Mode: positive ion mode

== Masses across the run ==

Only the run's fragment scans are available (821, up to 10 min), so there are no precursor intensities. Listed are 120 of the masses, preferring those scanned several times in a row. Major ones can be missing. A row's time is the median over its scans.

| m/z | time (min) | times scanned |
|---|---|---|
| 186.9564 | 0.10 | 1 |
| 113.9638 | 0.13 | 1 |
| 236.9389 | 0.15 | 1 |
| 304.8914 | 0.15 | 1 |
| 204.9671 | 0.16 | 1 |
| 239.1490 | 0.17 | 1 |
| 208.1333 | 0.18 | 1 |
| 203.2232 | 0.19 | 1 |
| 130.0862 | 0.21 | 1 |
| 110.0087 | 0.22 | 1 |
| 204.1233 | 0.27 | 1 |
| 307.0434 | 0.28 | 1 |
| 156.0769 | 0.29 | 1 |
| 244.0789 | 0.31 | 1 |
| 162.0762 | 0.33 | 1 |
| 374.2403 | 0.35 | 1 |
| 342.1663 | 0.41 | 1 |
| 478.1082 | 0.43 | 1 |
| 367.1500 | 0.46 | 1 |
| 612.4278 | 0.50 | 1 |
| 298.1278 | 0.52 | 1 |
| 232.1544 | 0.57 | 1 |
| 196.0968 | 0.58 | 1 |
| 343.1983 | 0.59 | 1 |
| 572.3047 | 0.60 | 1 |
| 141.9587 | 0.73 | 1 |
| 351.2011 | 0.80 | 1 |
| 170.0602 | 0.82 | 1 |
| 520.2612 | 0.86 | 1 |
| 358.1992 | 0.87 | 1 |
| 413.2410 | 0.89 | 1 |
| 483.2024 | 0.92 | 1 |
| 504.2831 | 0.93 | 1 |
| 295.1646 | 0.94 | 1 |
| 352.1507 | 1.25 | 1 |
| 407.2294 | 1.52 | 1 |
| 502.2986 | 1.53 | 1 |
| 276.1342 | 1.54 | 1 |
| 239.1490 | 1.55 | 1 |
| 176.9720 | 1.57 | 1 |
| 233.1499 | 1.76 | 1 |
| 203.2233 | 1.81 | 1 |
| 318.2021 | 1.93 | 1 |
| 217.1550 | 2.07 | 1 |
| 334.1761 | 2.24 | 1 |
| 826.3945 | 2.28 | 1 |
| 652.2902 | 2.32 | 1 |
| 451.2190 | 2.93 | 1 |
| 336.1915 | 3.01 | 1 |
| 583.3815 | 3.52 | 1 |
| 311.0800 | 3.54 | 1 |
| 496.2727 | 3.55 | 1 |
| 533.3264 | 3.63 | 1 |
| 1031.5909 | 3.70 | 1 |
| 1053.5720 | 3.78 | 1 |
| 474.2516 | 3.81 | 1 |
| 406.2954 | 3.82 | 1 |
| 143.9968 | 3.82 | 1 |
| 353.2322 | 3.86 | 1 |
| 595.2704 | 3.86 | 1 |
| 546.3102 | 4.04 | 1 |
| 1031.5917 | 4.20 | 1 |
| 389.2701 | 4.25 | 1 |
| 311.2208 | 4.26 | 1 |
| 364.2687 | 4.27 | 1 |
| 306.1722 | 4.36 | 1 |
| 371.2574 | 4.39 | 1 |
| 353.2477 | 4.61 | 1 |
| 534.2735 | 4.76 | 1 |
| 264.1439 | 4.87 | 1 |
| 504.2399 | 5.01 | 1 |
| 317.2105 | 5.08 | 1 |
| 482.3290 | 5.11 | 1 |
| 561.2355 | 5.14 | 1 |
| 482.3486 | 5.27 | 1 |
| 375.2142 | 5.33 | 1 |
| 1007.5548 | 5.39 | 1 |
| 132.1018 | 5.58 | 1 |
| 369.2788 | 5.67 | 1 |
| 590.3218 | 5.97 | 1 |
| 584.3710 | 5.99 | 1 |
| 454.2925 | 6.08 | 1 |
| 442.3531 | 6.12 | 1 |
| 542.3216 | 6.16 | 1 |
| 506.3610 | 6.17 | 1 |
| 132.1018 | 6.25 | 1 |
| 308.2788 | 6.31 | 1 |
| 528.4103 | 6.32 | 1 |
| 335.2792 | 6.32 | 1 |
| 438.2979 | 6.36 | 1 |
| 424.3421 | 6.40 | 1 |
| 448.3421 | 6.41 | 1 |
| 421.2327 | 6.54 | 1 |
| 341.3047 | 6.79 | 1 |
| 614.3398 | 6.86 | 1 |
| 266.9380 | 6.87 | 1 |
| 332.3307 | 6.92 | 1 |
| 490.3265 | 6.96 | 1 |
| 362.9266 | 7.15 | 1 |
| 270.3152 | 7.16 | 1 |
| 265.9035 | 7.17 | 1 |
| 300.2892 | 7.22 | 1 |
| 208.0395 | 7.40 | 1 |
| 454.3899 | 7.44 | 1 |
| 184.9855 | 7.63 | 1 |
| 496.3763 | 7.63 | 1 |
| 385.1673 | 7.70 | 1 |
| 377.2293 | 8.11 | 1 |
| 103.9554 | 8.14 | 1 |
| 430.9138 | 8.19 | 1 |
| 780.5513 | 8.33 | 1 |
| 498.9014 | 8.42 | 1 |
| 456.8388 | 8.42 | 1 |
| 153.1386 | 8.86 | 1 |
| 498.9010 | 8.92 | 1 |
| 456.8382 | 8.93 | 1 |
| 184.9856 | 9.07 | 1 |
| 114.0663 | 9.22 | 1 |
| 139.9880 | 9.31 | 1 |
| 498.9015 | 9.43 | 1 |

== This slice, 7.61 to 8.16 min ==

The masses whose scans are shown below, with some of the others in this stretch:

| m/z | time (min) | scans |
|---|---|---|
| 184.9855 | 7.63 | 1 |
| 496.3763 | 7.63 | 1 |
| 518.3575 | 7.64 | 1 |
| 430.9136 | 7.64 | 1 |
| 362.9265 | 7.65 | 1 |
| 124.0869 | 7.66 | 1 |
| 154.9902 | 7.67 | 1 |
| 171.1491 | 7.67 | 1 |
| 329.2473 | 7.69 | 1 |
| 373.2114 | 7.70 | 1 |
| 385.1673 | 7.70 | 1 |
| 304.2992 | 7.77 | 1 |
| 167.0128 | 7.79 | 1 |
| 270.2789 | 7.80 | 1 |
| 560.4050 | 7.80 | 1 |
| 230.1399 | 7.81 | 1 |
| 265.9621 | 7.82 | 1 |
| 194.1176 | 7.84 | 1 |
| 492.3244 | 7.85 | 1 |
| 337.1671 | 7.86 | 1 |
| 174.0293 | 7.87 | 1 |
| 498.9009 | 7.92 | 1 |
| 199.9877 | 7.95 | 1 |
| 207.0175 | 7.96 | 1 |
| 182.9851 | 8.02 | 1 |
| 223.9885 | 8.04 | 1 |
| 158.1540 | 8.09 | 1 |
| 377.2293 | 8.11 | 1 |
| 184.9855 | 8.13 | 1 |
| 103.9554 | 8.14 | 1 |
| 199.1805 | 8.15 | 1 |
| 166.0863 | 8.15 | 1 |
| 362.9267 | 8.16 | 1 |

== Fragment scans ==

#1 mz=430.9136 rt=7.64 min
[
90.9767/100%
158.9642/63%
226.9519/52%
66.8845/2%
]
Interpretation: Reads as salt cluster ion.

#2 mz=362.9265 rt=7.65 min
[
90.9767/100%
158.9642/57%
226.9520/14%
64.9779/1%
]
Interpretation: Reads as salt cluster ion.

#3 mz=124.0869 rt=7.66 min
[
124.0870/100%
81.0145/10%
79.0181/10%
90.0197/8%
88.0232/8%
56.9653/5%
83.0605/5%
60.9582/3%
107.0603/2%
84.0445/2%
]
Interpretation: The ion is C6H10N3+.

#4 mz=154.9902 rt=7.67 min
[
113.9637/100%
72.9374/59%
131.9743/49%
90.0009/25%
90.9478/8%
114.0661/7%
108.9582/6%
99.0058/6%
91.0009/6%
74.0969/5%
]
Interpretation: Reads as inorganic or metal-containing ion.

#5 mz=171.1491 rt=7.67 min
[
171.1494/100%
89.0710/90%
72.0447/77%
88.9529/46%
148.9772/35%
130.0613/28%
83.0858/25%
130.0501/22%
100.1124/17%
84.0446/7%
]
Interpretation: C9H19N2O+; most likely C9H18N2O as [M+H]+. No structure assigned.
Assigned peaks:
  m/z 171.1494 precursor
  m/z 100.1124 C6H14N+ loss of C3H5NO
  m/z 89.0710 C3H9N2O+ loss of C6H10
  m/z 84.0446 C4H6NO+ loss of C5H13N
  m/z 83.0858 C6H11+ loss of C3H8N2O
  m/z 72.0447 C3H6NO+ loss of C6H13N
Ranked candidates for C9H18N2O [M+H]+:
  3-Cyclohexyl-1,1-dimethylurea, CN(C)C(=O)NC1CCCCC1 0.31
  1-Cyclohexyl-3-ethylurea, CCNC(=O)NC1CCCCC1 0.04
  not listed 0.65

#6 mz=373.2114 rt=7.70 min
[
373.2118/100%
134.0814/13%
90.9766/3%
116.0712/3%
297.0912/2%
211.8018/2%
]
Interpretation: Small ions: 134.0814 C5H12NO3+, 116.0712 C5H10NO2+. Ranked ion formulas (unconfirmed): C21H29N2O4+ 0.16.

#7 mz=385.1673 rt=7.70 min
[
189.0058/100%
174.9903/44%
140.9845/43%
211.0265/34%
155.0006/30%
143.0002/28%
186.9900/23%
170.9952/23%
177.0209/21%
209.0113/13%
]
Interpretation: Likely nickel adduct ion: NiC14H35N2O4S+.

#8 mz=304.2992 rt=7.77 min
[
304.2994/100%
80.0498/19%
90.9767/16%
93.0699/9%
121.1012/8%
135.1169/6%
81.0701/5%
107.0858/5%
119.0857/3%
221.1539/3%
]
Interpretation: [M]+ of C21H38N; probably Cetylpyridinium, CCCCCCCCCCCCCCCC[n+]1ccccc1 or a near isomer. Likely class: Pyridines and derivatives. A better scan would help confirm this.
Assigned peaks:
  m/z 304.2994 precursor
  m/z 135.1169 C10H15+
  m/z 121.1012 C9H13+
  m/z 119.0857 C9H11+
  m/z 107.0858 C8H11+
  m/z 93.0699 C7H9+
  m/z 81.0701 C6H9+
  m/z 80.0498 C5H6N+

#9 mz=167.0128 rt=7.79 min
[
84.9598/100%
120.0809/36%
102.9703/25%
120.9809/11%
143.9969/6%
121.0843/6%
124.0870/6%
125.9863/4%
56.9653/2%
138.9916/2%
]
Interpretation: Likely calcium adduct ion: CaC5H7N2O2+.

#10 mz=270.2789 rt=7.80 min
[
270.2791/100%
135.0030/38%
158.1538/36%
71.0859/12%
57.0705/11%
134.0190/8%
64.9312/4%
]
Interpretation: C17H36NO+; most likely C17H35NO as [M+H]+. No structure assigned.
Assigned peaks:
  m/z 270.2791 precursor
  m/z 158.1538 C9H20NO+
  m/z 71.0859 C5H11+
  m/z 57.0705 C4H9+
Ranked candidates for C17H35NO [M+H]+:
  N-octylnonanamide, CCCCCCCCNC(=O)CCCCCCCC 0.13
  N,N-bis(2-ethylhexyl)formamide, CCCCC(CC)CN(C=O)CC(CC)CCCC 0.06
  N,N-dioctylformamide, CCCCCCCCN(C=O)CCCCCCCC 0.06
  7-methyl-N-octyloctanamide, CCCCCCCCNC(=O)CCCCCC(C)C 0.04
  not listed 0.71

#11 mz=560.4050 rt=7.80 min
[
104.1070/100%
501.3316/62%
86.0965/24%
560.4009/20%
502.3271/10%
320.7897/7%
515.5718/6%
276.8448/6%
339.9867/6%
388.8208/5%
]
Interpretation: Probably LPC O-20:0, C28H60NO6P, as [M+Na]+.
Assigned peaks:
  m/z 560.4009 precursor
  m/z 502.3271 C24H50NNaO6P+ loss of C4H10
  m/z 501.3316 C25H51NaO6P+ loss of C3H9N
  m/z 104.1070 C5H14NO+
  m/z 86.0965 C5H12N+

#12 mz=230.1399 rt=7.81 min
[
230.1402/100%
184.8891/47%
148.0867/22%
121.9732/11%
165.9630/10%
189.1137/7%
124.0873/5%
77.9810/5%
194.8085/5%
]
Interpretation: Best ion formula, uncertain: C12H16N5+. This ion alone may not settle the call.

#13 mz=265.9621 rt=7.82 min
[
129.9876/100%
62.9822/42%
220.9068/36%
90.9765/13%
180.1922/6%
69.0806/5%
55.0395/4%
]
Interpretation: Reads as inorganic or metal-containing ion.

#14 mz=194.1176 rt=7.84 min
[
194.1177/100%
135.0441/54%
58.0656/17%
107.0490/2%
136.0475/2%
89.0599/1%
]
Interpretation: Tentatively (4-carboxyphenyl)methyl-trimethylazanium, C[N+](C)(C)Cc1ccc(C(=O)O)cc1 (C11H16NO2, [M]+).
Assigned peaks:
  m/z 194.1177 precursor
  m/z 135.0441 C8H7O2+ loss of C3H9N
  m/z 107.0490 C7H7O+ loss of C4H9NO
  m/z 58.0656 C3H8N+
Ranked candidates for C11H16NO2 [M]+:
  (4-carboxyphenyl)methyl-trimethylazanium, C[N+](C)(C)Cc1ccc(C(=O)O)cc1 0.58
  (3-carboxyphenyl)methyl-trimethylazanium, C[N+](C)(C)Cc1cccc(C(=O)O)c1 0.06
  not listed 0.36

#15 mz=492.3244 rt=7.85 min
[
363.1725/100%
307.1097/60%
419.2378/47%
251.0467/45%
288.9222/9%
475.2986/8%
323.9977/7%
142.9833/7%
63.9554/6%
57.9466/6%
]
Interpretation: Tentatively bis(2,4-ditert-butylphenyl) hydrogen phosphate, CC(C)(C)c1ccc(OP(=O)(O)Oc2ccc(C(C)(C)C)cc2C(C)(C)C)c(C(C)(C)C)c1 (C28H43O4P, [M+NH4]+). Likely class: Organic phosphoric acids and derivatives.
Assigned peaks:
  m/z 475.2986 C28H44O4P+ loss of NH3
  m/z 363.1725 C20H28O4P+
  m/z 307.1097 C16H20O4P+
  m/z 251.0467 C12H12O4P+
Ranked candidates for C28H43O4P [M+NH4]+:
  bis(2,4-ditert-butylphenyl) hydrogen phosphate, CC(C)(C)c1ccc(OP(=O)(O)Oc2ccc(C(C)(C)C)cc2C(C)(C)C)c(C(C)(C)C)c1 0.63
  bis(2,6-ditert-butylphenyl) hydrogen phosphate, CC(C)(C)c1cccc(C(C)(C)C)c1OP(=O)(O)Oc1c(C(C)(C)C)cccc1C(C)(C)C 0.04
  bis(3,5-ditert-butylphenyl) hydrogen phosphate, CC(C)(C)c1cc(OP(=O)(O)Oc2cc(C(C)(C)C)cc(C(C)(C)C)c2)cc(C(C)(C)C)c1 0.03
  not listed 0.30

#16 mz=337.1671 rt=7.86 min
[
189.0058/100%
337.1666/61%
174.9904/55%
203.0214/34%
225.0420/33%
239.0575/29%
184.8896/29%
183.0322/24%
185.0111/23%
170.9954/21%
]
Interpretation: Reads as metal adduct ion.

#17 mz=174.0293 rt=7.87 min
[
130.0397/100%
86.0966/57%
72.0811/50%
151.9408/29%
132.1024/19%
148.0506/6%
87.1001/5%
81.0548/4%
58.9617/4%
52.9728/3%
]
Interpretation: Precursor loses CO2 to 130.0397. Small ions: 130.0397 C7H4N3+.

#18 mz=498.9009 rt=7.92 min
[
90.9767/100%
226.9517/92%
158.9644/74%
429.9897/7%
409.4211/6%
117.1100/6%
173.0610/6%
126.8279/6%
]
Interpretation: Reads as salt cluster ion.

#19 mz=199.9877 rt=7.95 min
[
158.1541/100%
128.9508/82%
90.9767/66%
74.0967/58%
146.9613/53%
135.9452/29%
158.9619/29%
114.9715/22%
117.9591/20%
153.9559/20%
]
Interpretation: Reads as inorganic or metal-containing ion.

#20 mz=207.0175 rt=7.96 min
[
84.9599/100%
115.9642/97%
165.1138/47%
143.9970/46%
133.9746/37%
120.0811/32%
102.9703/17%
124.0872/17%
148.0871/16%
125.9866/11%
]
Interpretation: Reads as inorganic or metal-containing ion. A better scan would help confirm this.

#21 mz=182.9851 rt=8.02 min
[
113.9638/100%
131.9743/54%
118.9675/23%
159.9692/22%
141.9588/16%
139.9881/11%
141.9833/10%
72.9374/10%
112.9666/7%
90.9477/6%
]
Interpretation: Reads as inorganic or metal-containing ion.

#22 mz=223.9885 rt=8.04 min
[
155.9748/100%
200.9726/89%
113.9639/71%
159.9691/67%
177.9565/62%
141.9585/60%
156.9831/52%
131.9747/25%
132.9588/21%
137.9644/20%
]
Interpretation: Reads as inorganic or metal-containing ion.

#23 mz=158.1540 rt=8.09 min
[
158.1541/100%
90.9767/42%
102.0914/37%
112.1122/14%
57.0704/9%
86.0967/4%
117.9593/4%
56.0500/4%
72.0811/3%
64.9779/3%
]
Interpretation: C9H20NO+; most likely C9H19NO as [M+H]+. No structure assigned.
Assigned peaks:
  m/z 158.1541 precursor
  m/z 112.1122 C7H14N+ loss of C2H6O
  m/z 102.0914 C5H12NO+ loss of C4H8
  m/z 86.0967 C5H12N+ loss of C4H8O
  m/z 72.0811 C4H10N+ loss of C5H10O
  m/z 57.0704 C4H9+
  m/z 56.0500 C3H6N+

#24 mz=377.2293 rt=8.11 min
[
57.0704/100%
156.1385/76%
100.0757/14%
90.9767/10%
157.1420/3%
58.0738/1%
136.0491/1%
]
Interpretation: Small ions: 156.1385 C9H18NO+, 100.0757 C5H10NO+, 57.0704 C4H9+.

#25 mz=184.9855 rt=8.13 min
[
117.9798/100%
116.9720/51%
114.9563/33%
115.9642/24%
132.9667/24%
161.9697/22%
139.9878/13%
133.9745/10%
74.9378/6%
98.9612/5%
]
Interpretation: Reads as inorganic or metal-containing ion.

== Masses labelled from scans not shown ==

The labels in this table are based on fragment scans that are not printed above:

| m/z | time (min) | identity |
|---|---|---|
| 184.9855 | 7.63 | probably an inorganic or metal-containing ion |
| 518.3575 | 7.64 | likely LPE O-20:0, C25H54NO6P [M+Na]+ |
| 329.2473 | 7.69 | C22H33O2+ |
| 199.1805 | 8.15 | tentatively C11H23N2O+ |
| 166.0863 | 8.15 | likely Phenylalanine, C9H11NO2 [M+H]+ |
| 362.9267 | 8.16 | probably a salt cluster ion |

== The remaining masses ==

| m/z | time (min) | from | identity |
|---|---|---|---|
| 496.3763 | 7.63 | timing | probably [M+H]+ of the molecule that gives 518.3575 (likely LPE O-20:0) |
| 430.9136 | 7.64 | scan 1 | probably a salt cluster ion |
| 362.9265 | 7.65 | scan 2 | probably a salt cluster ion |
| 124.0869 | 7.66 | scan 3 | probably C6H10N3+ |
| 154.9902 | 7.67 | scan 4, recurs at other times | probably an inorganic or metal-containing ion (perhaps background, or a peak's tail) |
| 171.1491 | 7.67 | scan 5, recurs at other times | probably C9H18N2O [M+H]+ (perhaps background, or a peak's tail) |
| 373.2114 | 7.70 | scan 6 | unlabelled |
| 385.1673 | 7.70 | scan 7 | probably a nickel adduct ion |
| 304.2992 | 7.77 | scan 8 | likely Cetylpyridinium or an isomer, C21H38N [M]+, usually a lab contaminant |
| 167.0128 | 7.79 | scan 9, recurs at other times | probably a calcium adduct ion (perhaps background, or a peak's tail) |
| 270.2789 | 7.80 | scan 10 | probably C17H35NO [M+H]+ |
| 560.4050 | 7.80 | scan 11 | likely LPC O-20:0, C28H60NO6P [M+Na]+ |
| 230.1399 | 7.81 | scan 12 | tentatively C12H16N5+ |
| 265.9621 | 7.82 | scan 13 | probably an inorganic or metal-containing ion |
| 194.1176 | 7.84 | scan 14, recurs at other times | tentatively (4-carboxyphenyl)methyl-trimethylazanium, C11H16NO2 [M]+, usually a lab contaminant (perhaps background, or a peak's tail) |
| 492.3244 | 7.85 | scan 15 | tentatively bis(2,4-ditert-butylphenyl) hydrogen phosphate, C28H43O4P [M+NH4]+, usually a lab contaminant |
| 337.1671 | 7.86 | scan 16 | probably a metal adduct ion |
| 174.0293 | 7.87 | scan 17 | unlabelled |
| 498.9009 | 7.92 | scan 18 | probably a salt cluster ion |
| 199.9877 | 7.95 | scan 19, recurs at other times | probably an inorganic or metal-containing ion (perhaps background, or a peak's tail) |
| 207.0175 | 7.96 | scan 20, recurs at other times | probably an inorganic or metal-containing ion (perhaps background, or a peak's tail) |
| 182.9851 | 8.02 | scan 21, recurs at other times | probably an inorganic or metal-containing ion (perhaps background, or a peak's tail) |
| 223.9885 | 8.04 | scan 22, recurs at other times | probably an inorganic or metal-containing ion (perhaps background, or a peak's tail) |
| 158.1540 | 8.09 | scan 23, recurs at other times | probably C9H19NO [M+H]+ (perhaps background, or a peak's tail) |
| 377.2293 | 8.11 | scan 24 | unlabelled |
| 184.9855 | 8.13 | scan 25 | probably an inorganic or metal-containing ion |
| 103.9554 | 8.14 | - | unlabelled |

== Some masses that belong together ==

- At 7.64 min, 2 masses probably come from one molecule, likely LPE O-20:0 (C25H54NO6P): 518.3575 [M+Na]+ and 496.3763 [M+H]+.